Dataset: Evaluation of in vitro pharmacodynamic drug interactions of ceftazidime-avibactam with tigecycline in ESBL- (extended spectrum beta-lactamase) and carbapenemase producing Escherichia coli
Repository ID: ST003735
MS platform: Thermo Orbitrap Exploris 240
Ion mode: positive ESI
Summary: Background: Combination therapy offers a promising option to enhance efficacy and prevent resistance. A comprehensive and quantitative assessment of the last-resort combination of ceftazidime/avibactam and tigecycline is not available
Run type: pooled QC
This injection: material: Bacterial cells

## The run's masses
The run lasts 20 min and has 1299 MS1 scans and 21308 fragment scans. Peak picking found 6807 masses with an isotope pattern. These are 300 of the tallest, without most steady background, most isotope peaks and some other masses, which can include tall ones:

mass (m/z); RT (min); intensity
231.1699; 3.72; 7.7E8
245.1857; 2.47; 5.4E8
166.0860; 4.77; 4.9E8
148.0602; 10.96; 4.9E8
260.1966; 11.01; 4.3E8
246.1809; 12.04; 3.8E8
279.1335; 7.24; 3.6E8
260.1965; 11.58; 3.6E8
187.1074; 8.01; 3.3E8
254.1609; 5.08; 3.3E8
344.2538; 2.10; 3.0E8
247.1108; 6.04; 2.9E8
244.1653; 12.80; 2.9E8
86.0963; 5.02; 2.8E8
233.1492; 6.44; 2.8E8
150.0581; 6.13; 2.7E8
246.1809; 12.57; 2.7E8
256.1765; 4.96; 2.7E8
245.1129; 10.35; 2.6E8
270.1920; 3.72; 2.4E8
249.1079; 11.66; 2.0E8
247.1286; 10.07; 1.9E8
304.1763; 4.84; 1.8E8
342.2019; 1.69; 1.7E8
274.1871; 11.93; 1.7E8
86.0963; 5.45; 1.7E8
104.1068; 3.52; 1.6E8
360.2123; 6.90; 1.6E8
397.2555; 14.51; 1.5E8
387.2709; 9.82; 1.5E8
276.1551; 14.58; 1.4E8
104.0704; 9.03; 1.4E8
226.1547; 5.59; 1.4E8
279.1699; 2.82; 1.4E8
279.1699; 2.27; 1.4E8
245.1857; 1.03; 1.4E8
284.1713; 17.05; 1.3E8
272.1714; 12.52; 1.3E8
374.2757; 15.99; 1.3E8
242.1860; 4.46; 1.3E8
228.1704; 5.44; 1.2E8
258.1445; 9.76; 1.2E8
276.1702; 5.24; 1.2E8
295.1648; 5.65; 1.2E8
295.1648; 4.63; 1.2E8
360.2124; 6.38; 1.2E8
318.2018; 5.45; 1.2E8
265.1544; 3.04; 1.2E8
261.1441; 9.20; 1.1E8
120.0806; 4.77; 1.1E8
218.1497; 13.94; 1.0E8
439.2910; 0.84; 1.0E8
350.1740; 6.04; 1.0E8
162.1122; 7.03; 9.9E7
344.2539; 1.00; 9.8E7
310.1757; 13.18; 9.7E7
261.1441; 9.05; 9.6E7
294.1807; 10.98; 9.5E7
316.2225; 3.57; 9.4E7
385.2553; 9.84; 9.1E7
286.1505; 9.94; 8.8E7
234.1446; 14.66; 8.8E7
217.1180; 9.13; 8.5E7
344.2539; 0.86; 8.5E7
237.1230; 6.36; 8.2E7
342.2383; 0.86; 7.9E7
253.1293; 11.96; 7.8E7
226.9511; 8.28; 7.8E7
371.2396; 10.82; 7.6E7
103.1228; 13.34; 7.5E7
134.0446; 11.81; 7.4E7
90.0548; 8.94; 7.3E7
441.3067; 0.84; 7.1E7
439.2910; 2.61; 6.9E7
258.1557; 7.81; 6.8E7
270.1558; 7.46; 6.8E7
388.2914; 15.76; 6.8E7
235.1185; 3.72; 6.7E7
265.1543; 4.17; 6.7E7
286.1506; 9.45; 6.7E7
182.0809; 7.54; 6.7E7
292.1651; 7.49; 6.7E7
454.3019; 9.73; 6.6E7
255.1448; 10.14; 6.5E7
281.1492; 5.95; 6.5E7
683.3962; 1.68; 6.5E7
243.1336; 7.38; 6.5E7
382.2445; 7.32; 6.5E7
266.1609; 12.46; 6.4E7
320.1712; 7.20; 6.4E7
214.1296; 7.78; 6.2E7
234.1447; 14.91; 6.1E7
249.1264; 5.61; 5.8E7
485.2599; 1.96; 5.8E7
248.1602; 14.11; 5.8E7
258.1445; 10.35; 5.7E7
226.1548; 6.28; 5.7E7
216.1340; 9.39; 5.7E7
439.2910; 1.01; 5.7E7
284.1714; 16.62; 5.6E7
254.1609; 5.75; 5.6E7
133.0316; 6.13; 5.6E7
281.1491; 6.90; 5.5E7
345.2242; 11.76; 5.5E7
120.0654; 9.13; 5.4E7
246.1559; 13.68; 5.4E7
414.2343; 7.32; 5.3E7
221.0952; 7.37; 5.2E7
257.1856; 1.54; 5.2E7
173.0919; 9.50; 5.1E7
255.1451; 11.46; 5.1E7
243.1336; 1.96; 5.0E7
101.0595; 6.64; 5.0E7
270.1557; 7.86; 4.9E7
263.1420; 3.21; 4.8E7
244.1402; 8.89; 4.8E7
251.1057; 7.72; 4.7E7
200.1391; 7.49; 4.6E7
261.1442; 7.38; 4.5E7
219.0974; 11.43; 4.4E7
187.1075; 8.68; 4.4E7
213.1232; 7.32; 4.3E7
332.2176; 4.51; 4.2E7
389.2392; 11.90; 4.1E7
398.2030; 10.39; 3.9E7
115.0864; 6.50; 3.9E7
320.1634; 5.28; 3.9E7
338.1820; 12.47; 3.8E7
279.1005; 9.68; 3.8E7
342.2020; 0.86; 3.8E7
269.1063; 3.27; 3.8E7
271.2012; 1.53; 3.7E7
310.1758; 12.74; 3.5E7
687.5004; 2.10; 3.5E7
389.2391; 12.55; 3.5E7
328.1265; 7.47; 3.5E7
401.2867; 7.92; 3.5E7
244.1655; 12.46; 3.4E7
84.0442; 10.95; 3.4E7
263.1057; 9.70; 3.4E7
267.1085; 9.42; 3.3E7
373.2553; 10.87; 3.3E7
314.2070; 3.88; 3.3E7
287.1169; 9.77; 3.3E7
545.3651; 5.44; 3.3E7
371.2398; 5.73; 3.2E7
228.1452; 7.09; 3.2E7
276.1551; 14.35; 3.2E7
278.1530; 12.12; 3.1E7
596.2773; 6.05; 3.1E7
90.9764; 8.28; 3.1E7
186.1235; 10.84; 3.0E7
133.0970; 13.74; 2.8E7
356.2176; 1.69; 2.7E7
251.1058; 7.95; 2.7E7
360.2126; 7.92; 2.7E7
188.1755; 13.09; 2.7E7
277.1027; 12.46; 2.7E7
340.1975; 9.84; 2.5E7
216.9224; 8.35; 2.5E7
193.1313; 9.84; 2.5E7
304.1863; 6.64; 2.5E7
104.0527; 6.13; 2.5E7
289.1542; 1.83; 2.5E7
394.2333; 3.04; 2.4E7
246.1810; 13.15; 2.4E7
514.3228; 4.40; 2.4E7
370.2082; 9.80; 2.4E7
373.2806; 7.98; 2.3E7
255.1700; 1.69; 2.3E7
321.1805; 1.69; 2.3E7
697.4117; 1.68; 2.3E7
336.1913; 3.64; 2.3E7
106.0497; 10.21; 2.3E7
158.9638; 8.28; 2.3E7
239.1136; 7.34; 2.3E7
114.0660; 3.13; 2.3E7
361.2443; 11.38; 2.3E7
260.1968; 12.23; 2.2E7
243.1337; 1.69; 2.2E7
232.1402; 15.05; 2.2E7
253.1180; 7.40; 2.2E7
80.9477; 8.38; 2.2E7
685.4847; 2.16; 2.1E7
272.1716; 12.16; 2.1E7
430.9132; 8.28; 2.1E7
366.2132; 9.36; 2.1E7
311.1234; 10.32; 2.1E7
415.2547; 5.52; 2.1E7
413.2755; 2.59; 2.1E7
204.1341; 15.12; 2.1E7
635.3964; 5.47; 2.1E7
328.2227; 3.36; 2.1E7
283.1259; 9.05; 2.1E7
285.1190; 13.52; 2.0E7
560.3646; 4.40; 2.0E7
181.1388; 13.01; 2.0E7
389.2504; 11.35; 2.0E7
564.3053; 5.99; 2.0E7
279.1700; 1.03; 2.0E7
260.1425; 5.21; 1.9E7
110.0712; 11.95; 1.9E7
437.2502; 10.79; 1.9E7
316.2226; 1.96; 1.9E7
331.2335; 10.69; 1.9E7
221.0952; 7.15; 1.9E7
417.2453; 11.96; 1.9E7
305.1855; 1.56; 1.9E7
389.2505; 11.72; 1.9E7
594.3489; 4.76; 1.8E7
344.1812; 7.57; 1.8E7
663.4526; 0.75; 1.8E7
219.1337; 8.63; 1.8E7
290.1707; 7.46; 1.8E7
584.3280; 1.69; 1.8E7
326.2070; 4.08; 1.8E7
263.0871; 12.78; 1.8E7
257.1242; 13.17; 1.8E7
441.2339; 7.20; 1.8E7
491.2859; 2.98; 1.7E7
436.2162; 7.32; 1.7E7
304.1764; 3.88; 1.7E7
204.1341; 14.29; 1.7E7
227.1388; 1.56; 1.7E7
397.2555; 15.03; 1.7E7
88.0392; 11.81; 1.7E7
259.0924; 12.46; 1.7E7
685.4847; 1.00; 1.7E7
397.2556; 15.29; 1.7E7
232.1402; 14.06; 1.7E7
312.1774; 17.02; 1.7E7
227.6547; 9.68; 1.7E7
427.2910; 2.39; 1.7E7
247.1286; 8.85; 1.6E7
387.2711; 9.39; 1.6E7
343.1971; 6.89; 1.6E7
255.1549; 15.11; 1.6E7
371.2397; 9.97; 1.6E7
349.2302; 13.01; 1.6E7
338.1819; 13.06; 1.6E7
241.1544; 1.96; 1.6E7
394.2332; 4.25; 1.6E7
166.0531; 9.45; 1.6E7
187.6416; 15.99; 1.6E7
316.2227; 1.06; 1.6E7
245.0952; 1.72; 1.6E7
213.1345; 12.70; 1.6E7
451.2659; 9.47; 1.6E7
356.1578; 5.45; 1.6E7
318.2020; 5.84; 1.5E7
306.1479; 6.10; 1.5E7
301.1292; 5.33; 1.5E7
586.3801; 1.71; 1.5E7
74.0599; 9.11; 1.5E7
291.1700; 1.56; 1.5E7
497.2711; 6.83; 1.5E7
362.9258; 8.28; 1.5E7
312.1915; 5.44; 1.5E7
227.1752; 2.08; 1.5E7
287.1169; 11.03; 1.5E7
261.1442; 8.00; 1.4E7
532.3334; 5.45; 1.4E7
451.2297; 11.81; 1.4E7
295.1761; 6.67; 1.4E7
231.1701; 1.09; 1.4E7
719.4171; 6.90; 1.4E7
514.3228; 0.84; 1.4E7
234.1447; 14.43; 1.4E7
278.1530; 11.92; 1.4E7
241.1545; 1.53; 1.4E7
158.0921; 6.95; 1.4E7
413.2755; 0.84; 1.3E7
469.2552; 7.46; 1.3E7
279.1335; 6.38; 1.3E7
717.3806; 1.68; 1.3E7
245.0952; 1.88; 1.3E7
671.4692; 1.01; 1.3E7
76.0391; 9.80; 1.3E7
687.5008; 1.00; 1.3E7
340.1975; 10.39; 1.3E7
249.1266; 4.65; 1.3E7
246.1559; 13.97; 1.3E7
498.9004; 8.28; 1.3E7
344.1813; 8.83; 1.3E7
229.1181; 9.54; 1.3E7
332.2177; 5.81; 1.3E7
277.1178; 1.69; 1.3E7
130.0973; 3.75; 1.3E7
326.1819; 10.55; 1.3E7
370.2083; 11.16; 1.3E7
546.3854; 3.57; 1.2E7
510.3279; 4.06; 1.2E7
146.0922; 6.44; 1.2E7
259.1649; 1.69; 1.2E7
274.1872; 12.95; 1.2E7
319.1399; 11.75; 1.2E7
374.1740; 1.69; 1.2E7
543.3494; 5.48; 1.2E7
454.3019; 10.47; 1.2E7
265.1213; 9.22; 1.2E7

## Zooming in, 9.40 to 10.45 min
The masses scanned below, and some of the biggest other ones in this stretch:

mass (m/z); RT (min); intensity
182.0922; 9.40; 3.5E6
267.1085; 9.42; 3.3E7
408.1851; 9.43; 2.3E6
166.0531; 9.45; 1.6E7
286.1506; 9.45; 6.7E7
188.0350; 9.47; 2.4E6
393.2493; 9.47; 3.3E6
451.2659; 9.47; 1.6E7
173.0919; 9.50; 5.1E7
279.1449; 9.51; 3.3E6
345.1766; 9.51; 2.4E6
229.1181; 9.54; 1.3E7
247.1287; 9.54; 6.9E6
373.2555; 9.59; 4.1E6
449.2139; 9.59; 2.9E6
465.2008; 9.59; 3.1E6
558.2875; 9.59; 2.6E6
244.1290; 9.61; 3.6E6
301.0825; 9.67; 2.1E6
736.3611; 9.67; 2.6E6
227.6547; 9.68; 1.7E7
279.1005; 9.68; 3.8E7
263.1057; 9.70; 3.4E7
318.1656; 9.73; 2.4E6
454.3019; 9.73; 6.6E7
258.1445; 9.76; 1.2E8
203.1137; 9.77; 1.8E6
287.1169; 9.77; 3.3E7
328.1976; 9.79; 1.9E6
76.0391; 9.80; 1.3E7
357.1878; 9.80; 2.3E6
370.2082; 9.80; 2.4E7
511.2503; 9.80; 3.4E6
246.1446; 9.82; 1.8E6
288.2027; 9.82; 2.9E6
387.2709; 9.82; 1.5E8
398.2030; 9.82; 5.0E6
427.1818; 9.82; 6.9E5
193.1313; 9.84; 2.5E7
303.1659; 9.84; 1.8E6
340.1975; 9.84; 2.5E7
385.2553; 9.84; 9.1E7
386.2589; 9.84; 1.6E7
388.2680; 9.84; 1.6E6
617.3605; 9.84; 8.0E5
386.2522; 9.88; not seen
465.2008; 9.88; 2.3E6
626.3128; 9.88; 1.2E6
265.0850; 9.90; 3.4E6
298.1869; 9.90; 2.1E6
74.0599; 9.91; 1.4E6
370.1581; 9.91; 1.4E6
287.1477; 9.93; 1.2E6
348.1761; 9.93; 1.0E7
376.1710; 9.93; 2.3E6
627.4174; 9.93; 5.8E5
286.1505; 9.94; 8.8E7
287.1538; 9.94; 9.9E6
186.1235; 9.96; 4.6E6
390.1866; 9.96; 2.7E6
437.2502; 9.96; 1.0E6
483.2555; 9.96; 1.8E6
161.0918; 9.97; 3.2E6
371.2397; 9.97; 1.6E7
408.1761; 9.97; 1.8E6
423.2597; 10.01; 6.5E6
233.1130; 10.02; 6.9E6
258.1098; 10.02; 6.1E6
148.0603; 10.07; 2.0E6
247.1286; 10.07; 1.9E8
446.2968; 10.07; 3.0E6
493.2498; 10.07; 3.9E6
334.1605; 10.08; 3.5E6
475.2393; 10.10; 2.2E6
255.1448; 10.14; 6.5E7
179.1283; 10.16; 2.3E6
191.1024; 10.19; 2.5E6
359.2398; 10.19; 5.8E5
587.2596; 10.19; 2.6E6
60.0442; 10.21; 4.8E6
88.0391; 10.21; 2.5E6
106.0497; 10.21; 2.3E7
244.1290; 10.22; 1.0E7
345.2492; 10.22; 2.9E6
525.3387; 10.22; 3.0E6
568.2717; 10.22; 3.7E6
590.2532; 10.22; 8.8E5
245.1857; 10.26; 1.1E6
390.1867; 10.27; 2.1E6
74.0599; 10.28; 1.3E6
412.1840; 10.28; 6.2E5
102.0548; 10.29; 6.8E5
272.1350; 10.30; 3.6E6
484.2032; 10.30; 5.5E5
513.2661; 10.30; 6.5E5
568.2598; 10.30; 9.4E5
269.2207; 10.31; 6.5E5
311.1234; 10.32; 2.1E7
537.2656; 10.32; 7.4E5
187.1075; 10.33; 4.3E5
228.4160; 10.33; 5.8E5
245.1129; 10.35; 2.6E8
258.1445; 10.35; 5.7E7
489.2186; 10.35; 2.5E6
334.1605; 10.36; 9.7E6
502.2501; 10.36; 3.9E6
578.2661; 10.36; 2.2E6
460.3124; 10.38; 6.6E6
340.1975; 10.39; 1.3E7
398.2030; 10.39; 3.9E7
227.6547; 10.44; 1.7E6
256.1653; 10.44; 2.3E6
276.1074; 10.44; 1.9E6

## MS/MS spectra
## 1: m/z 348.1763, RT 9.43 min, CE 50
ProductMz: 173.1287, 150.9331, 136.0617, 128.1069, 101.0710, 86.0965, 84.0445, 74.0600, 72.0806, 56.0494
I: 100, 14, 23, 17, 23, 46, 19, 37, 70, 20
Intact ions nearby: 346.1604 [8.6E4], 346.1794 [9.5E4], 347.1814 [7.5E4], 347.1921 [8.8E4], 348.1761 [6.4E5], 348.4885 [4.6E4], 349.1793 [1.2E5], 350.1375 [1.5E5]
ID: C14H26N3O7+; most likely C14H25N3O7 as [M+H]+. No structure assigned.
Peak assignments: 56.0494 C3H6N+ | 72.0806 C4H10N+ | 74.0600 C3H8NO+ | 84.0445 C4H6NO+ | 86.0965 C5H12N+ | 101.0710 C4H9N2O+ | 128.1069 C7H14NO+ | 173.1287 C8H17N2O2+
Possible structures for C14H25N3O7 [M+H]+ (probability): Thr-Val-Glu, CC(C)C(NC(=O)C(N)C(C)O)C(=O)NC(CCC(=O)O)C(=O)O, p=0.38 | Val-Thr-Glu, CC(C)C(N)C(=O)NC(C(=O)NC(CCC(=O)O)C(=O)O)C(C)O, p=0.03 | something else, p=0.59

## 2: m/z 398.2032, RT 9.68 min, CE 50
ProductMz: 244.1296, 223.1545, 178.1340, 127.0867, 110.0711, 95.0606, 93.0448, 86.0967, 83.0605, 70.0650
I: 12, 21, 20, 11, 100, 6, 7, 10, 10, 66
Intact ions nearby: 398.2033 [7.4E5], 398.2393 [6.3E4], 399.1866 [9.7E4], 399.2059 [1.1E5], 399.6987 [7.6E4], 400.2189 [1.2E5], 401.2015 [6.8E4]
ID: [M+H]+ of C17H27N5O6; a weak lead is CC(C)CC(NC(=O)C(N)Cc1cnc[nH]1)C(=O)NC(CCC(=O)O)C(=O)O or something close to it. Class: Polypeptides.
Peak assignments: 70.0650 C4H8N+ | 83.0605 C4H7N2+ | 86.0967 C5H12N+ | 93.0448 C5H5N2+ | 95.0606 C5H7N2+ | 110.0711 C5H8N3+ | 127.0867 C6H11N2O+ | 178.1340 C10H16N3+ | 244.1296 C10H18N3O4+

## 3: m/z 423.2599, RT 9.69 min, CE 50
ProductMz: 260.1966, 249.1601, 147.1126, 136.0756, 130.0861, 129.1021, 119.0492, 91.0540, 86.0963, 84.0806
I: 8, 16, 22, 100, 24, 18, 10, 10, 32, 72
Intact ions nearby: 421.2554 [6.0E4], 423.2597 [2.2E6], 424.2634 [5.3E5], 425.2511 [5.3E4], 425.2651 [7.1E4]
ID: C21H35N4O5+; most likely C21H34N4O5 as [M+H]+. No structure assigned.
Peak assignments: 84.0806 C5H10N+ | 86.0963 C5H12N+ | 91.0540 C7H7+ | 119.0492 C8H7O+ | 129.1021 C6H13N2O+ | 130.0861 C6H12NO2+ | 136.0756 C8H10NO+ | 147.1126 C6H15N2O2+ | 249.1601 C14H21N2O2+ | 260.1966 C12H26N3O3+
Possible structures for C21H34N4O5 [M+H]+ (probability): tyrosylleucyllysine, CC(C)CC(NC(=O)C(N)Cc1ccc(O)cc1)C(=O)NC(CCCCN)C(=O)O, p=0.18 | tyrosylisoleucyllysine, CCC(C)C(NC(=O)C(N)Cc1ccc(O)cc1)C(=O)NC(CCCCN)C(=O)O, p=0.04 | something else, p=0.78

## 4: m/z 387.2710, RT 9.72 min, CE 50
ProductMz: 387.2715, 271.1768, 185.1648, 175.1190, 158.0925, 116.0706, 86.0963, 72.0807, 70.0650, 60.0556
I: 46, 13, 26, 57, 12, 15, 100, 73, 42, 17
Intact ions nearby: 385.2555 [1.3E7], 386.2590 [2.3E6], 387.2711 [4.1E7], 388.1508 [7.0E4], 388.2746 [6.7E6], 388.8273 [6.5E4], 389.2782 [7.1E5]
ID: [M+H]+ of C17H34N6O4; a weak lead is VIR, CCC(C)C(NC(=O)C(N)C(C)C)C(=O)NC(CCCN=C(N)N)C(=O)O or something close to it.
Peak assignments: 70.0650 C4H8N+ | 72.0807 C4H10N+ | 86.0963 C5H12N+ | 116.0706 C5H10NO2+ | 158.0925 C6H12N3O2+ | 175.1190 C6H15N4O2+ | 185.1648 C10H21N2O+ | 271.1768 C12H23N4O3+ | 387.2715 C17H35N6O4+ (precursor)
Possible structures for C17H34N6O4 [M+H]+ (probability): VIR, CCC(C)C(NC(=O)C(N)C(C)C)C(=O)NC(CCCN=C(N)N)C(=O)O, p=0.18 | valylleucylarginine, CC(C)CC(NC(=O)C(N)C(C)C)C(=O)NC(CCCN=C(N)N)C(=O)O, p=0.10 | something else, p=0.72

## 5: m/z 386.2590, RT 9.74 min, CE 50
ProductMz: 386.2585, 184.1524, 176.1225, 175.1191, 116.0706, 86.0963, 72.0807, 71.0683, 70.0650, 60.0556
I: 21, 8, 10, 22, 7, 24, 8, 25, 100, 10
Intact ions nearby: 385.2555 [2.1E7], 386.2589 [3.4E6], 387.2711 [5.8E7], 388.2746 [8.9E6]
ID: C17H33N6O4+; most likely C17H32N6O4 as [M+H]+. No structure assigned. Class: Polypeptides. The selected precursor is its M+1 isotope peak.

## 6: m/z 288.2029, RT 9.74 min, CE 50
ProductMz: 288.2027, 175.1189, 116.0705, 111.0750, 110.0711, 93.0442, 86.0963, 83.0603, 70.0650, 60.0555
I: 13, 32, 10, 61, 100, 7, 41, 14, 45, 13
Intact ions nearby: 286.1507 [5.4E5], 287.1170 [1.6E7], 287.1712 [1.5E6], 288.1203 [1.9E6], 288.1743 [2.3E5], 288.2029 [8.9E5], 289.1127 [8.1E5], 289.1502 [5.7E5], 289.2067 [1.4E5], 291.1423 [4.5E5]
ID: [M+H]+ of C12H25N5O3; a weak lead is isoleucylarginine, CCC(C)C(N)C(=O)NC(CCCN=C(N)N)C(=O)O or something close to it. The spectrum may be mixed.
Peak assignments: 70.0650 C4H8N+ | 83.0603 C4H7N2+ | 86.0963 C5H12N+ | 93.0442 C5H5N2+ | 110.0711 C5H8N3+ | 116.0705 C5H10NO2+ | 175.1189 C6H15N4O2+ | 288.2027 C12H26N5O3+ (precursor)

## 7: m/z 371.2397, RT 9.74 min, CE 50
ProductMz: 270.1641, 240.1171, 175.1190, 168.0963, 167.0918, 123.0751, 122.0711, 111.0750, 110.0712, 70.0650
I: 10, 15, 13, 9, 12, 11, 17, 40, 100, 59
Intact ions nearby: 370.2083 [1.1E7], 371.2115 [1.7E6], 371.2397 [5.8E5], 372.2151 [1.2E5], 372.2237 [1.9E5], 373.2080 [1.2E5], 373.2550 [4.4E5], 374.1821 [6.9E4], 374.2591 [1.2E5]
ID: [M+H]+ of C16H30N6O4; a weak lead is prolylvalylarginine, CC(C)C(NC(=O)C1CCCN1)C(=O)NC(CCCN=C(N)N)C(=O)O or something close to it. Class: Polypeptides. A better scan would help confirm this. The spectrum may be mixed.
Peak assignments: 70.0650 C4H8N+ | 110.0712 C5H8N3+ | 122.0711 C6H8N3+ | 167.0918 C7H11N4O+ | 175.1190 C6H15N4O2+

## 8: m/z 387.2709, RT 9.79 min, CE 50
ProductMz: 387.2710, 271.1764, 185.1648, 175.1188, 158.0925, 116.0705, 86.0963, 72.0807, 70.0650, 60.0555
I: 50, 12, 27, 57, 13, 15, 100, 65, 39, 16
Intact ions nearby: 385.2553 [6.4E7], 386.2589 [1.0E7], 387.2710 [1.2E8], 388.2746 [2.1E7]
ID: [M+H]+ of C17H34N6O4; a weak lead is VIR, CCC(C)C(NC(=O)C(N)C(C)C)C(=O)NC(CCCN=C(N)N)C(=O)O or something close to it. Class: Polypeptides.
Peak assignments: 70.0650 C4H8N+ | 72.0807 C4H10N+ | 86.0963 C5H12N+ | 116.0705 C5H10NO2+ | 158.0925 C6H12N3O2+ | 175.1188 C6H15N4O2+ | 185.1648 C10H21N2O+ | 271.1764 C12H23N4O3+ | 387.2710 C17H35N6O4+ (precursor)
Possible structures for C17H34N6O4 [M+H]+ (probability): VIR, CCC(C)C(NC(=O)C(N)C(C)C)C(=O)NC(CCCN=C(N)N)C(=O)O, p=0.18 | valylleucylarginine, CC(C)CC(NC(=O)C(N)C(C)C)C(=O)NC(CCCN=C(N)N)C(=O)O, p=0.10 | something else, p=0.72

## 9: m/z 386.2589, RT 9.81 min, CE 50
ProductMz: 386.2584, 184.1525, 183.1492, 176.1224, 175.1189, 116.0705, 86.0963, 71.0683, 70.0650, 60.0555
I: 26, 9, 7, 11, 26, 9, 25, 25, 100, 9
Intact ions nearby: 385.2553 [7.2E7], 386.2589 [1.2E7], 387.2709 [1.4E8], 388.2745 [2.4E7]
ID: C17H33N6O4+; most likely C17H32N6O4 as [M+H]+. No structure assigned. The selected precursor is its M+1 isotope peak.

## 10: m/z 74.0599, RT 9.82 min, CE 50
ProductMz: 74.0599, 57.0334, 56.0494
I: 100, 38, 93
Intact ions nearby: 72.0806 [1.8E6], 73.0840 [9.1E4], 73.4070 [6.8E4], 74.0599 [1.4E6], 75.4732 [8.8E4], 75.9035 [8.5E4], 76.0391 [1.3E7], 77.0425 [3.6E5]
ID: C3H8NO+; most likely C3H7NO as [M+H]+. No structure assigned.
Peak assignments: 56.0494 C3H6N+ | 57.0334 C3H5O+ | 74.0599 C3H8NO+ (precursor)
Possible structures for C3H7NO [M+H]+ (probability): Aminoacetone, CC(=O)CN, p=0.39 | Propanamide, CCC(N)=O, p=0.09 | 2-aminoprop-2-en-1-ol, C=C(N)CO, p=0.03 | something else, p=0.49

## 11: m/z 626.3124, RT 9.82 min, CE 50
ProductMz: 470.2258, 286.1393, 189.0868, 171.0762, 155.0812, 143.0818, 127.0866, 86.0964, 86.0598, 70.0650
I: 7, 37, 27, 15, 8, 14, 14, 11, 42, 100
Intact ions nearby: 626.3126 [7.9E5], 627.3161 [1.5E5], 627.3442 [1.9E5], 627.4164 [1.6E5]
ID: C27H44N7O10+; most likely C27H43N7O10 as [M+H]+. No structure assigned. Class: Polypeptides.
Peak assignments: 70.0650 C4H8N+ | 86.0598 C4H8NO+ | 86.0964 C5H12N+ | 127.0866 C6H11N2O+ | 143.0818 C6H11N2O2+ | 155.0812 C7H11N2O2+ | 171.0762 C7H11N2O3+ | 189.0868 C7H13N2O4+ | 286.1393 C12H20N3O5+

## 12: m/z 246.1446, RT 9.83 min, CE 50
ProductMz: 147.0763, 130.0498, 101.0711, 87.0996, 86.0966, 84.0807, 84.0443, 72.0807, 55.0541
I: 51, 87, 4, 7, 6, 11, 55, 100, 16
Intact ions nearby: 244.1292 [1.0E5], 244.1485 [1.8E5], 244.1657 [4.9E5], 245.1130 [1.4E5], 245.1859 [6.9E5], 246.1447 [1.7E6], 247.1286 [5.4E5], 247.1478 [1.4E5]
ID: [M+H]+ of C10H19N3O4; a weak lead is H-Val-Gln-OH, CC(C)C(N)C(=O)NC(CCC(N)=O)C(=O)O or something close to it.
Peak assignments: 55.0541 C4H7+ | 72.0807 C4H10N+ | 84.0443 C4H6NO+ | 84.0807 C5H10N+ | 86.0966 C5H12N+ | 101.0711 C4H9N2O+ | 130.0498 C5H8NO3+ | 147.0763 C5H11N2O3+

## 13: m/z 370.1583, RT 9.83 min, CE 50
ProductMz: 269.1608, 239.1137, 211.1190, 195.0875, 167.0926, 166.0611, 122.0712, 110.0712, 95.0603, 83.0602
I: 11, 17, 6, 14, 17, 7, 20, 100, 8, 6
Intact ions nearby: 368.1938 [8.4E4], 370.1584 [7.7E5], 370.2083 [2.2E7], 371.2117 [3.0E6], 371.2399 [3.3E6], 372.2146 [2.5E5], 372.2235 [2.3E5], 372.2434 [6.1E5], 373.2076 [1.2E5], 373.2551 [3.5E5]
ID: This mass peaks at the same time as that of scan 1, and the two masses fit one molecule, C14H25N3O7, as [M+H]+ there and [M+Na]+ here. That would make the ion C14H25N3NaO7+.
Peak assignments: 83.0602 C4H7N2+ | 95.0603 C5H7N2+ | 110.0712 C5H8N3+ | 122.0712 C6H8N3+ | 166.0611 C7H8N3O2+
Possible structures for C14H25N3O7 [M+Na]+ (probability): Val-Thr-Glu, CC(C)C(N)C(=O)NC(C(=O)NC(CCC(=O)O)C(=O)O)C(C)O, p=0.18 | something else, p=0.82

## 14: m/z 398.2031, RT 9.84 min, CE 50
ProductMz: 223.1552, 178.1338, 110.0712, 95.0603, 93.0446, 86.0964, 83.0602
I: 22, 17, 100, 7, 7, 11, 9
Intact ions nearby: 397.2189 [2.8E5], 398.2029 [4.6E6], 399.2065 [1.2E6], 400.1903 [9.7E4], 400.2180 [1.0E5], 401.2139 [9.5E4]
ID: [M+H]+ of C17H27N5O6; a weak lead is CCC(C)C(NC(=O)C(N)Cc1cnc[nH]1)C(=O)NC(CCC(=O)O)C(=O)O or something close to it.
Peak assignments: 83.0602 C4H7N2+ | 86.0964 C5H12N+ | 93.0446 C5H5N2+ | 95.0603 C5H7N2+ | 110.0712 C5H8N3+ | 178.1338 C10H16N3+ | 223.1552 C11H19N4O+
Possible structures for C17H27N5O6 [M+H]+ (probability): CCC(C)C(NC(=O)C(N)Cc1cnc[nH]1)C(=O)NC(CCC(=O)O)C(=O)O, p=0.40 | CC(C)CC(NC(=O)C(N)Cc1cnc[nH]1)C(=O)NC(CCC(=O)O)C(=O)O, p=0.08 | something else, p=0.52

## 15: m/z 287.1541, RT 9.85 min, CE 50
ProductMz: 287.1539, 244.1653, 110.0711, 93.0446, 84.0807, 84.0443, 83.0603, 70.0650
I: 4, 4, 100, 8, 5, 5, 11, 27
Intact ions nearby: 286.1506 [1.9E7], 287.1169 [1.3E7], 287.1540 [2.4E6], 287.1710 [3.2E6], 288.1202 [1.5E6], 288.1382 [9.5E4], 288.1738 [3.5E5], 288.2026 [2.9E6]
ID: C11H20N5O4+; most likely C11H19N5O4 as [M+H]+. No structure assigned. The selected precursor is its M+1 isotope peak. The spectrum may be mixed.

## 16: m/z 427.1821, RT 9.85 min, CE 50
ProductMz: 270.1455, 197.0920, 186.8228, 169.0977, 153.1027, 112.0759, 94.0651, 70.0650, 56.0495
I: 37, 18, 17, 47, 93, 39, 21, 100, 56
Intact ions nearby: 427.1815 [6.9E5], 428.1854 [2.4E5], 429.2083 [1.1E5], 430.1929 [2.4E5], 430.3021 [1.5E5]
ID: By mass alone: 112.0759 C6H10NO+, 94.0651 C6H8N+, 70.0650 C4H8N+, 56.0495 C3H6N+. Often a marker: 70.0650 (proline immonium); isomers are possible.

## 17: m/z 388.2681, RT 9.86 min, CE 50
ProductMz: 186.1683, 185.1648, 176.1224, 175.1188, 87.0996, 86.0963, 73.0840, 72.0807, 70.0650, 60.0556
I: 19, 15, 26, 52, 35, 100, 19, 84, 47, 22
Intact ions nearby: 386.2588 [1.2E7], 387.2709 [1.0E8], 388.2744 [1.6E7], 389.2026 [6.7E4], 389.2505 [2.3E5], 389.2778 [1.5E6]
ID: By mass alone: 86.0963 C5H12N+, 72.0807 C4H10N+, 70.0650 C4H8N+. Often a marker: 86.0963 (leucine or isoleucine immonium), 70.0650 (proline immonium); isomers are possible. The spectrum may be mixed.

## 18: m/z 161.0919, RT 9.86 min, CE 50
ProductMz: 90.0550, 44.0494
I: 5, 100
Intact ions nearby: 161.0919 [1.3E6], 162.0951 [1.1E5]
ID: C6H13N2O3+; most likely C6H12N2O3 as [M+H]+. No structure assigned. Class: Carboxylic acids and derivatives.
Peak assignments: 44.0494 C2H6N+ | 90.0550 C3H8NO2+
Possible structures for C6H12N2O3 [M+H]+ (probability): Daminozide, CN(C)NC(=O)CCC(=O)O, p=0.34 | something else, p=0.66

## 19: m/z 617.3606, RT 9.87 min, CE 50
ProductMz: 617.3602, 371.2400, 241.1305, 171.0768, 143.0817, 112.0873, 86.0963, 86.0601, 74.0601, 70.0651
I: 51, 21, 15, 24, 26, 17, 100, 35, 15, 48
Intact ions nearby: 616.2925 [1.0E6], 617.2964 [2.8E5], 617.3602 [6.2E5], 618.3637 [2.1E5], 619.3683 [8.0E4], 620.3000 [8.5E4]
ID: C26H49N8O9+; most likely C26H48N8O9 as [M+H]+. No structure assigned.
Peak assignments: 70.0651 C4H8N+ | 74.0601 C3H8NO+ | 86.0601 C4H8NO+ | 86.0963 C5H12N+ | 112.0873 C5H10N3+ | 143.0817 C6H11N2O2+ | 171.0768 C7H11N2O3+ | 241.1305 C12H19NO4+• | 371.2400 C16H31N6O4+ | 617.3602 C26H49N8O9+ (precursor)

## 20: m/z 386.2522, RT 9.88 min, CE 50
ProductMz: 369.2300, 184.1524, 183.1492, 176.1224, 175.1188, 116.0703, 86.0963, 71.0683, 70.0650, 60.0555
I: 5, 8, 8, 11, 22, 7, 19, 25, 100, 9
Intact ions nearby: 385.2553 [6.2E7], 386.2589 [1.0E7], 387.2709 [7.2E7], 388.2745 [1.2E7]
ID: By mass alone: 116.0703 C5H10NO2+, 86.0963 C5H12N+, 70.0650 C4H8N+. Often a marker: 86.0963 (leucine or isoleucine immonium), 70.0650 (proline immonium); isomers are possible.

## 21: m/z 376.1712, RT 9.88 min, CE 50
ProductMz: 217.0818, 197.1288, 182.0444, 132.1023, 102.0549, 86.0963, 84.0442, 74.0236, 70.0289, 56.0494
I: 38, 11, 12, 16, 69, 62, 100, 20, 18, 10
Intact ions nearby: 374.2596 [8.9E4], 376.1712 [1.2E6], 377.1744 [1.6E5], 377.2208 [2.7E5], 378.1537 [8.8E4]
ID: [M+H]+ of C15H25N3O8; a weak lead is Leu-Glu-Asp, CC(C)CC(N)C(=O)NC(CCC(=O)O)C(=O)NC(CC(=O)O)C(=O)O or something close to it.
Peak assignments: 56.0494 C3H6N+ | 70.0289 C3H4NO+ | 74.0236 C2H4NO2+ | 84.0442 C4H6NO+ | 86.0963 C5H12N+ | 102.0549 C4H8NO2+ | 132.1023 C6H14NO2+ | 182.0444 C8H8NO4+ | 197.1288 C10H17N2O2+ | 217.0818 C8H13N2O5+

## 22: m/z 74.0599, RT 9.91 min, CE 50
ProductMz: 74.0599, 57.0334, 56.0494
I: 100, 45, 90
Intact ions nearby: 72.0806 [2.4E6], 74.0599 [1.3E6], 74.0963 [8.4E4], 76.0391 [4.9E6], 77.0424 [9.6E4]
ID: C3H8NO+; most likely C3H7NO as [M+H]+. No structure assigned.
Peak assignments: 56.0494 C3H6N+ | 57.0334 C3H5O+ | 74.0599 C3H8NO+ (precursor)
Possible structures for C3H7NO [M+H]+ (probability): Aminoacetone, CC(=O)CN, p=0.39 | Propanamide, CCC(N)=O, p=0.09 | 2-aminoprop-2-en-1-ol, C=C(N)CO, p=0.03 | something else, p=0.49

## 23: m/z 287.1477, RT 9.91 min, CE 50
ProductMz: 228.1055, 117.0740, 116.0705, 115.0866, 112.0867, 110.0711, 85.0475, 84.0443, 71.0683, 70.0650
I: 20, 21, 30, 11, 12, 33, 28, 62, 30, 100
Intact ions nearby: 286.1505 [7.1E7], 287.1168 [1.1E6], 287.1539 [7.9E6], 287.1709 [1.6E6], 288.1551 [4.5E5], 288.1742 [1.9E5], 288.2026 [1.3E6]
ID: By mass alone: 116.0705 C5H10NO2+, 115.0866 C5H11N2O+, 112.0867 C5H10N3+, 110.0711 C5H8N3+, 84.0443 C4H6NO+, 70.0650 C4H8N+. Often a marker: 110.0711 (histidine immonium), 84.0443 (glutamate or glutamine fragment), 70.0650 (proline immonium); isomers are possible. The spectrum may be mixed.

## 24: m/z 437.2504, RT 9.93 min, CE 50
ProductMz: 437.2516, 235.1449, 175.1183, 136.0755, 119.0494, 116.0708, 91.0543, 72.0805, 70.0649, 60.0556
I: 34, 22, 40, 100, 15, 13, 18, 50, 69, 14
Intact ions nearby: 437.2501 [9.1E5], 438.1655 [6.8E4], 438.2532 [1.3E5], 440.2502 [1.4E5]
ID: [M+H]+ of C20H32N6O5; a weak lead is Tyr-Val-Arg, CC(C)C(NC(=O)C(N)Cc1ccc(O)cc1)C(=O)NC(CCCN=C(N)N)C(=O)O or something close to it.
Peak assignments: 70.0649 C4H8N+ | 72.0805 C4H10N+ | 91.0543 C7H7+ | 116.0708 C5H10NO2+ | 119.0494 C8H7O+ | 136.0755 C8H10NO+ | 175.1183 C6H15N4O2+ | 437.2516 C20H33N6O5+ (precursor)
Possible structures for C20H32N6O5 [M+H]+ (probability): Tyr-Val-Arg, CC(C)C(NC(=O)C(N)Cc1ccc(O)cc1)C(=O)NC(CCCN=C(N)N)C(=O)O, p=0.24 | something else, p=0.76

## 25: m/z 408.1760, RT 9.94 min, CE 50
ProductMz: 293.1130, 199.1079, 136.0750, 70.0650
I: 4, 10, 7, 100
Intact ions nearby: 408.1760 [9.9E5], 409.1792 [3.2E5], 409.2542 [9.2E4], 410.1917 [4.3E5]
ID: [M+H]+ of C19H25N3O7; probably Pro-Glu-Tyr, O=C(O)CCC(NC(=O)C1CCCN1)C(=O)NC(Cc1ccc(O)cc1)C(=O)O or a near isomer.
Peak assignments: 70.0650 C4H8N+ | 136.0750 C8H10NO+ | 199.1079 C9H15N2O3+ | 293.1130 C14H17N2O5+

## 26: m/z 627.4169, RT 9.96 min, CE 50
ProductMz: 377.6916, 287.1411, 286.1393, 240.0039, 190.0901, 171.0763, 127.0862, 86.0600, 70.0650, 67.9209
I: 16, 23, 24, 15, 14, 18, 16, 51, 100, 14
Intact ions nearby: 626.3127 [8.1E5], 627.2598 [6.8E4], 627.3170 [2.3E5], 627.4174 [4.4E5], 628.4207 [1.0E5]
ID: By mass alone: 171.0763 C7H11N2O3+, 127.0862 C6H11N2O+, 86.0600 C4H8NO+, 70.0650 C4H8N+. Often a marker: 70.0650 (proline immonium); isomers are possible.

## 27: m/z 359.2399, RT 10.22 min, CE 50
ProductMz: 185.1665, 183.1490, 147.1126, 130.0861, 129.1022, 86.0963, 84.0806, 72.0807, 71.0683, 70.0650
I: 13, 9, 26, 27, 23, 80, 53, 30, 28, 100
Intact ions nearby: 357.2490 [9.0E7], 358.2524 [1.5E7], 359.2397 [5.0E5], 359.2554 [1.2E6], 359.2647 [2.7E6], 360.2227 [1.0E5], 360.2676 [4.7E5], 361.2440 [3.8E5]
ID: C15H31N6O4+; most likely C15H30N6O4 as [M+H]+. No structure assigned.
Peak assignments: 70.0650 C4H8N+ | 72.0807 C4H10N+ | 84.0806 C5H10N+ | 86.0963 C5H12N+ | 129.1022 C6H13N2O+ | 130.0861 C6H12NO2+ | 147.1126 C6H15N2O2+ | 183.1490 C10H19N2O+
Possible structures for C15H30N6O4 [M+H]+ (probability): Arg-Leu-Ala, CC(C)CC(NC(=O)C(N)CCCN=C(N)N)C(=O)NC(C)C(=O)O, p=0.16 | Arg-Ile-Ala, CCC(C)C(NC(=O)C(N)CCCN=C(N)N)C(=O)NC(C)C(=O)O, p=0.09 | something else, p=0.75

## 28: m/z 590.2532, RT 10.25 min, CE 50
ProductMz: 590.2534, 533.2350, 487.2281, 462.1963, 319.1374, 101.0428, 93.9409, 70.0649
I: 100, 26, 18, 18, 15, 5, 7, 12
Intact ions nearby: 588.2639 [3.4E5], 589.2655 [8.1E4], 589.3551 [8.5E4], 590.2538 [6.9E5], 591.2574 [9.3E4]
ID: C24H37N7NaO9+; most likely C24H37N7O9 as [M+Na]+. No structure assigned. Class: Polypeptides.
Peak assignments: 70.0649 C4H8N+ | 319.1374 C13H20N4NaO4+ | 462.1963 C19H29N5NaO7+ | 533.2350 C24H33N6O8+ | 590.2534 C24H37N7NaO9+ (precursor)

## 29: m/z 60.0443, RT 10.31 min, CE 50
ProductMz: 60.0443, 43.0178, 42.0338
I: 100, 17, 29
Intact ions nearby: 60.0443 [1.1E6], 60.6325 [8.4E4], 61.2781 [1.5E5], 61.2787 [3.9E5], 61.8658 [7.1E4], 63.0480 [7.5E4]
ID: The ion is C2H6NO+. May be an in-source fragment.
Peak assignments: 42.0338 C2H4N+ | 43.0178 C2H3O+ | 60.0443 C2H6NO+ (precursor)

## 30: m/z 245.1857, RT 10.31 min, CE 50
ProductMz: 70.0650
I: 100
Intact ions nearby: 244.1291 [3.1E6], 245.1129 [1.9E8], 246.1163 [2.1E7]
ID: C12H25N2O3+; most likely C12H24N2O3 as [M+H]+. No structure assigned. A better scan would help confirm this. The spectrum may be mixed.
Peak assignments: 70.0650 C4H8N+

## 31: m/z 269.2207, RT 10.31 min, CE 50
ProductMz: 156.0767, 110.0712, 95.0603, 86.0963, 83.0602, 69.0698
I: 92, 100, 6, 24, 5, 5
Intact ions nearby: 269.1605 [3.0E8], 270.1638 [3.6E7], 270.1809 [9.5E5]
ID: By mass alone: 95.0603 C5H7N2+, 86.0963 C5H12N+, 83.0602 C4H7N2+. Often a marker: 86.0963 (leucine or isoleucine immonium); isomers are possible. The spectrum may be mixed.

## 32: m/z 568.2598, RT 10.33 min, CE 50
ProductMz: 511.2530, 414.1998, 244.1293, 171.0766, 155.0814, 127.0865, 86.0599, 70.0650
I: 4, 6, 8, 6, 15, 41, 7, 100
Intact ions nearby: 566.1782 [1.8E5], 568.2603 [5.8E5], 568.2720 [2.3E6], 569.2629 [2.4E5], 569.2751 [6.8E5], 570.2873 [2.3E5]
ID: By mass alone: 171.0766 C7H11N2O3+, 155.0814 C7H11N2O2+, 127.0865 C6H11N2O+, 86.0599 C4H8NO+, 70.0650 C4H8N+. Often a marker: 70.0650 (proline immonium); isomers are possible. The spectrum may be mixed.

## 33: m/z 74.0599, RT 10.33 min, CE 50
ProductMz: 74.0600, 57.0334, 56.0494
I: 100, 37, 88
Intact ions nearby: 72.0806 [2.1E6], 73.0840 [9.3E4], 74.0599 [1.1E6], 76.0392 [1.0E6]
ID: C3H8NO+; most likely C3H7NO as [M+H]+. No structure assigned.
Peak assignments: 56.0494 C3H6N+ | 57.0334 C3H5O+ | 74.0600 C3H8NO+ (precursor)
Possible structures for C3H7NO [M+H]+ (probability): Aminoacetone, CC(=O)CN, p=0.39 | Propanamide, CCC(N)=O, p=0.09 | 2-aminoprop-2-en-1-ol, C=C(N)CO, p=0.03 | something else, p=0.49

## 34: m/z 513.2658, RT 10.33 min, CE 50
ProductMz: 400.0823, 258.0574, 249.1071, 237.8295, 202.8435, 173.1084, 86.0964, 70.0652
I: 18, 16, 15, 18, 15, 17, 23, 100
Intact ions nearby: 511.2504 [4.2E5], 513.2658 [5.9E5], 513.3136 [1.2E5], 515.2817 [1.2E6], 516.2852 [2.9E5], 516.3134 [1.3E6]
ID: By mass alone: 86.0964 C5H12N+, 70.0652 C4H8N+. Often a marker: 86.0964 (leucine or isoleucine immonium), 70.0652 (proline immonium); isomers are possible.

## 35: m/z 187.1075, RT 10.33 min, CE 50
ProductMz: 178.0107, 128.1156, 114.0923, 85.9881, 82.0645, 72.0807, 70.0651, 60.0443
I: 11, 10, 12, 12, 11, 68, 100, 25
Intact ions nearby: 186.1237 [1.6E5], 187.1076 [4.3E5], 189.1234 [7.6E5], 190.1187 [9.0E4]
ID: [M+H]+ of C8H14N2O3; a weak lead is Alanyl-proline, CC(N)C(=O)N1CCCC1C(=O)O or something close to it.
Peak assignments: 60.0443 C2H6NO+ | 70.0651 C4H8N+ | 72.0807 C4H10N+ | 82.0645 C5H8N+ | 85.9881 C2NO3+

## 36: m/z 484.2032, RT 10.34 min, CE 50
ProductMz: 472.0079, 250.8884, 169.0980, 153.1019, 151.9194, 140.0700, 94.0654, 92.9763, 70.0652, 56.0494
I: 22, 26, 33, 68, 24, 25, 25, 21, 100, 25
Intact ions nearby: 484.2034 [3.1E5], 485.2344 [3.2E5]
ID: By mass alone: 153.1019 C8H13N2O+, 94.0654 C6H8N+, 70.0652 C4H8N+, 56.0494 C3H6N+. Often a marker: 70.0652 (proline immonium); isomers are possible.

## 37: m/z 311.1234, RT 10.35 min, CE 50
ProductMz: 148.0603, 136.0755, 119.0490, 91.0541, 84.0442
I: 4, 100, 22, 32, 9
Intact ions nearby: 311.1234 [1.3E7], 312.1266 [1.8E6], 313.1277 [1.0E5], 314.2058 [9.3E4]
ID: [M+H]+ of C14H18N2O6; probably tyrosylglutamic acid, NC(Cc1ccc(O)cc1)C(=O)NC(CCC(=O)O)C(=O)O or a near isomer.
Peak assignments: 84.0442 C4H6NO+ | 91.0541 C7H7+ | 119.0490 C8H7O+ | 136.0755 C8H10NO+ | 148.0603 C5H10NO4+

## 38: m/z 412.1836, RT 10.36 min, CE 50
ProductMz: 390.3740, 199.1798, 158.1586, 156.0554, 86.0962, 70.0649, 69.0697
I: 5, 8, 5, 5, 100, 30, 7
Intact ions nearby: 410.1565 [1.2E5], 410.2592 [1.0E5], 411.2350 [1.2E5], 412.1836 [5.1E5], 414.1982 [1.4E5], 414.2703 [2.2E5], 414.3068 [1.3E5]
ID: Best ion formula, uncertain: C15H31N3O8P+.
Peak assignments: 69.0697 C5H9+ | 70.0649 C4H8N+ | 86.0962 C5H12N+ | 156.0554 C9H6N3+ | 199.1798 C11H23N2O+

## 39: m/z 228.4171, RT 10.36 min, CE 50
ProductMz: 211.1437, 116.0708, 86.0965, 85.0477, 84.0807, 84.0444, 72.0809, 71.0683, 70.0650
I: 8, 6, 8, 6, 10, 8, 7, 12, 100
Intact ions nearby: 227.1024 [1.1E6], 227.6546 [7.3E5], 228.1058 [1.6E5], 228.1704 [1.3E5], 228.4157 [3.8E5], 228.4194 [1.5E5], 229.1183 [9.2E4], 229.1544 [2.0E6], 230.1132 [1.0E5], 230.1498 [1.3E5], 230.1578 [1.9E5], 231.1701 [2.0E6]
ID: No annotation. The spectrum may be mixed.

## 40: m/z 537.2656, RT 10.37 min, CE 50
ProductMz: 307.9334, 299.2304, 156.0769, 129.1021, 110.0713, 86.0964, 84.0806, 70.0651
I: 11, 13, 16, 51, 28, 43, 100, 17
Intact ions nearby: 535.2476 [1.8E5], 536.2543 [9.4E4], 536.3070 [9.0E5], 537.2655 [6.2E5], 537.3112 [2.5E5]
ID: By mass alone: 156.0769 C6H10N3O2+, 129.1021 C6H13N2O+, 110.0713 C5H8N3+, 86.0964 C5H12N+, 84.0806 C5H10N+, 70.0651 C4H8N+. Often a marker: 110.0713 (histidine immonium), 86.0964 (leucine or isoleucine immonium), 84.0806 (lysine or pipecolate immonium); isomers are possible.

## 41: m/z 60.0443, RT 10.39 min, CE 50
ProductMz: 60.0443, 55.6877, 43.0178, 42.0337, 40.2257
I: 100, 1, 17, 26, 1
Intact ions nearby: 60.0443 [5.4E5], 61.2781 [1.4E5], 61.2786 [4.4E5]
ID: The ion is C2H6NO+. May be an in-source fragment.
Peak assignments: 42.0337 C2H4N+ | 43.0178 C2H3O+ | 60.0443 C2H6NO+ (precursor)

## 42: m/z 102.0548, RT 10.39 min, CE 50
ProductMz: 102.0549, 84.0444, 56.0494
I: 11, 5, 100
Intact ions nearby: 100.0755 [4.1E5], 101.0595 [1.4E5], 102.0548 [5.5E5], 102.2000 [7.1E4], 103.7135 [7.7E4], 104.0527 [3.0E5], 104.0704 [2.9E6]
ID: The ion is C4H8NO2+. May be an in-source fragment.
Peak assignments: 56.0494 C3H6N+ | 84.0444 C4H6NO+ | 102.0549 C4H8NO2+ (precursor)

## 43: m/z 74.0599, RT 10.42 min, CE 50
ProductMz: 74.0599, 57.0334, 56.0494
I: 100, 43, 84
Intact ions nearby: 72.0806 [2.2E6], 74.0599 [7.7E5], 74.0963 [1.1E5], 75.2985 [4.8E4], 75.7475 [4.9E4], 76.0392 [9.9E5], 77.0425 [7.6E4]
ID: The ion is C3H8NO+. May be an in-source fragment.
Peak assignments: 56.0494 C3H6N+ | 57.0334 C3H5O+ | 74.0599 C3H8NO+ (precursor)

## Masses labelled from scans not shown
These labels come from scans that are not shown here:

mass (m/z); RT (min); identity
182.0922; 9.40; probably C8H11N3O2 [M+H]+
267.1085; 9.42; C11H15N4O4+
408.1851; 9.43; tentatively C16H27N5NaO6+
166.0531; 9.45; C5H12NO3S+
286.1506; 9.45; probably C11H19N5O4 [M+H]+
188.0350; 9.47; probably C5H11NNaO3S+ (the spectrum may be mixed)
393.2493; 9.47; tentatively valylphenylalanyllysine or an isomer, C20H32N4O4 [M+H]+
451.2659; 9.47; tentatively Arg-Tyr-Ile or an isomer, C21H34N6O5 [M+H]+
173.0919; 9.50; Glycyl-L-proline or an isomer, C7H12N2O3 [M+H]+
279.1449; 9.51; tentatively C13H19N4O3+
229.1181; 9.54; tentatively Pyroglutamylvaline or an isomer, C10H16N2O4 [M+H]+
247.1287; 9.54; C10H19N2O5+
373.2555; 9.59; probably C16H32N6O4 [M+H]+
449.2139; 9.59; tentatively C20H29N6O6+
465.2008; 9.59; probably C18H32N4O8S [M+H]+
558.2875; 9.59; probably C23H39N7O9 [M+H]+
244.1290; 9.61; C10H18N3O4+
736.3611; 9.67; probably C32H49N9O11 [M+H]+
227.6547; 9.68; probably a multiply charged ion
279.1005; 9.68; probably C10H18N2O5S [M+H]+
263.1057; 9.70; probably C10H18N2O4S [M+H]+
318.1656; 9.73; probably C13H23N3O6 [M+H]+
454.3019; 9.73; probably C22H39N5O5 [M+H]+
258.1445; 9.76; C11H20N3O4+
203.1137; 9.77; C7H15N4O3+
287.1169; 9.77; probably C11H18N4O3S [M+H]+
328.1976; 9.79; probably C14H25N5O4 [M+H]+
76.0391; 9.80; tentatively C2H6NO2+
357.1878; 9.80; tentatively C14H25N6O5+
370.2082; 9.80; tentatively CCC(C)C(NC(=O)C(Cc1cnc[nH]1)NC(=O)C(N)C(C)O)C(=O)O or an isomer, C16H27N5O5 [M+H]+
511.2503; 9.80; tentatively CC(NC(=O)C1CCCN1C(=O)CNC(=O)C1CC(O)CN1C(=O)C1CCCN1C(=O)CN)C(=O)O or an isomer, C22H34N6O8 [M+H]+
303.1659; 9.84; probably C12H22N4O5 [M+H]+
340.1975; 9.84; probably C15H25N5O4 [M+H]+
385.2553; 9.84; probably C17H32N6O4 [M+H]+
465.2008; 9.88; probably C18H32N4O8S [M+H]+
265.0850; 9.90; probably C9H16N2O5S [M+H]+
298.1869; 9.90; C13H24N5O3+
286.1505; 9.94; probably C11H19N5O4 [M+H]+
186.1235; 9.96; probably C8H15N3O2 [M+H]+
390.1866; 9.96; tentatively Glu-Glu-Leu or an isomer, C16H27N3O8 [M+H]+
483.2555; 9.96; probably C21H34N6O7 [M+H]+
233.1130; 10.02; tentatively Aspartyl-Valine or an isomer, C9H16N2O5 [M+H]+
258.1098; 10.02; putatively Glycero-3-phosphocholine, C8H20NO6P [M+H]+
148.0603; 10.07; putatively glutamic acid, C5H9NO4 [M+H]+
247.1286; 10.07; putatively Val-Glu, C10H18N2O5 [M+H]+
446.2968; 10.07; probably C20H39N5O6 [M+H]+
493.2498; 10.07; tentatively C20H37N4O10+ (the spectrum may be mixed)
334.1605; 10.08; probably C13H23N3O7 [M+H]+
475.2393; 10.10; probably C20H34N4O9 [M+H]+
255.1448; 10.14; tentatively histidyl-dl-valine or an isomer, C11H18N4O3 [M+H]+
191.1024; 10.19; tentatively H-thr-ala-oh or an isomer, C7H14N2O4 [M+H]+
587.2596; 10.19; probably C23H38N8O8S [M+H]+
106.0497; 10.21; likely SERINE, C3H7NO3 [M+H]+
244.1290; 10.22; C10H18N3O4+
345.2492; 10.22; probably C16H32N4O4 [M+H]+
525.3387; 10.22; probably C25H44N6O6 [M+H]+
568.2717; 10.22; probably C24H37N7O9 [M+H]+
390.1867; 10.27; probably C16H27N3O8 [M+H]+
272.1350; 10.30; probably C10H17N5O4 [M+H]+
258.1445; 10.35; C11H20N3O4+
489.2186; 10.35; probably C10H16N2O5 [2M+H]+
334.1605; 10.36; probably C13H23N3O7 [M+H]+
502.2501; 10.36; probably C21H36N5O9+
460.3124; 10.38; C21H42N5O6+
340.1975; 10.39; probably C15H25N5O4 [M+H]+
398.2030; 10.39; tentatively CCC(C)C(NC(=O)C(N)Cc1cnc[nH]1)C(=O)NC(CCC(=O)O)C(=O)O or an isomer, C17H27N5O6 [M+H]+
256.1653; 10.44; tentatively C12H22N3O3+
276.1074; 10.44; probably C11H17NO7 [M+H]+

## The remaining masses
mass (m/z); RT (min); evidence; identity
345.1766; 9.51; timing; probably [2M+H]+ of the molecule that gives 173.0919 (Glycyl-L-proline or an isomer)
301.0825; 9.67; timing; probably [M+Na]+ of the molecule that gives 279.1005 (C10H18N2O5S)
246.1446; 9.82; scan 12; tentatively H-Val-Gln-OH or an isomer, C10H19N3O4 [M+H]+
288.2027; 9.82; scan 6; tentatively isoleucylarginine or an isomer, C12H25N5O3 [M+H]+ (the spectrum may be mixed)
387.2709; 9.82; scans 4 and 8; tentatively VIR or an isomer, C17H34N6O4 [M+H]+
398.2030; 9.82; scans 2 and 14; tentatively CC(C)CC(NC(=O)C(N)Cc1cnc[nH]1)C(=O)NC(CCC(=O)O)C(=O)O or an isomer, C17H27N5O6 [M+H]+
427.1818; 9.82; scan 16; unlabelled
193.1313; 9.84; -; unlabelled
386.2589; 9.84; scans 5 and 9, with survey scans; probably an isotope peak of 385.2553
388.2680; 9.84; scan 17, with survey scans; probably an isotope peak of 387.2709
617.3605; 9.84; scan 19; probably C26H48N8O9 [M+H]+
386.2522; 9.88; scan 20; unlabelled
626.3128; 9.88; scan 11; probably C27H43N7O10 [M+H]+
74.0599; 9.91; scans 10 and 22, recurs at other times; probably C3H7NO [M+H]+ (perhaps background, or a peak's tail)
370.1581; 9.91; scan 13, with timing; probably [M+Na]+ of the molecule that gives 348.1761 (C14H25N3O7)
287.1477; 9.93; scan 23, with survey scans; probably an isotope peak of 286.1505
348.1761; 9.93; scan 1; probably C14H25N3O7 [M+H]+
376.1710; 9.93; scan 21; tentatively Leu-Glu-Asp or an isomer, C15H25N3O8 [M+H]+
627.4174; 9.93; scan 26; unlabelled
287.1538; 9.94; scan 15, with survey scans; probably an isotope peak of 286.1505
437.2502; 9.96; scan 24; tentatively Tyr-Val-Arg or an isomer, C20H32N6O5 [M+H]+
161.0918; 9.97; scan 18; probably C6H12N2O3 [M+H]+
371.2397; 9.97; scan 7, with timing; tentatively prolylvalylarginine or an isomer, C16H30N6O4 [M+H]+ (the spectrum may be mixed), though it may just be [2M+H]+ of the molecule that gives 186.1235 (C8H15N3O2)
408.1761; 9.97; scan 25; likely Pro-Glu-Tyr or an isomer, C19H25N3O7 [M+H]+
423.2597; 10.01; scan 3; probably C21H34N4O5 [M+H]+
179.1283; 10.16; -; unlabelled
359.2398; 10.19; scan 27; probably C15H30N6O4 [M+H]+
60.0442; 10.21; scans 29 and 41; C2H6NO+
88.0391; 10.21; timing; probably [M+H-H2O]+ of the molecule that gives 106.0497 (likely SERINE)
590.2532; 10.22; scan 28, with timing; probably [M+Na]+ of the molecule that gives 568.2717 (C24H37N7O9)
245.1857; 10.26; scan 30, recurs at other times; probably C12H24N2O3 [M+H]+ (the spectrum may be mixed) (perhaps background, or a peak's tail)
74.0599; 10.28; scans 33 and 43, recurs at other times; probably C3H7NO [M+H]+ (perhaps background, or a peak's tail)
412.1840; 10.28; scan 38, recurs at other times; tentatively C15H31N3O8P+ (perhaps background, or a peak's tail)
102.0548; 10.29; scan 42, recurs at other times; C4H8NO2+ (perhaps background, or a peak's tail)
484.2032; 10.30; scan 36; unlabelled
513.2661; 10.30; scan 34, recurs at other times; unlabelled (perhaps background, or a peak's tail)
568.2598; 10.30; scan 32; unlabelled
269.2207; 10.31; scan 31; unlabelled
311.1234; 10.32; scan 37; likely tyrosylglutamic acid or an isomer, C14H18N2O6 [M+H]+
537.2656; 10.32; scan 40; unlabelled
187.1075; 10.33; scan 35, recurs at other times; tentatively Alanyl-proline or an isomer, C8H14N2O3 [M+H]+ (perhaps background, or a peak's tail)
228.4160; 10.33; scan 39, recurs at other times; unlabelled (perhaps background, or a peak's tail)
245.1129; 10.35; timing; probably [M+H]+ of the molecule that gives 489.2186 (C10H16N2O5)
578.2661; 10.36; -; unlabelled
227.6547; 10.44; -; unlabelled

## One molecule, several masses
- At 9.50 min, 2 masses probably come from one molecule, Glycyl-L-proline or an isomer (C7H12N2O3): 173.0919 [M+H]+ and 345.1766 [2M+H]+.
- At 9.68 min, 2 masses probably come from one molecule, C10H18N2O5S: 279.1005 [M+H]+ and 301.0825 [M+Na]+.
- At 9.93 min, 2 masses probably come from one molecule, C14H25N3O7: 348.1761 [M+H]+ and 370.1581 [M+Na]+.
- At 10.21 min, 2 masses probably come from one molecule, likely SERINE (C3H7NO3): 106.0497 [M+H]+ and 88.0391 [M+H-H2O]+.
- At 10.22 min, 2 masses probably come from one molecule, C24H37N7O9: 568.2717 [M+H]+ and 590.2532 [M+Na]+.
- At 10.35 min, 2 masses probably come from one molecule, C10H16N2O5: 489.2186 [2M+H]+ and 245.1129 [M+H]+.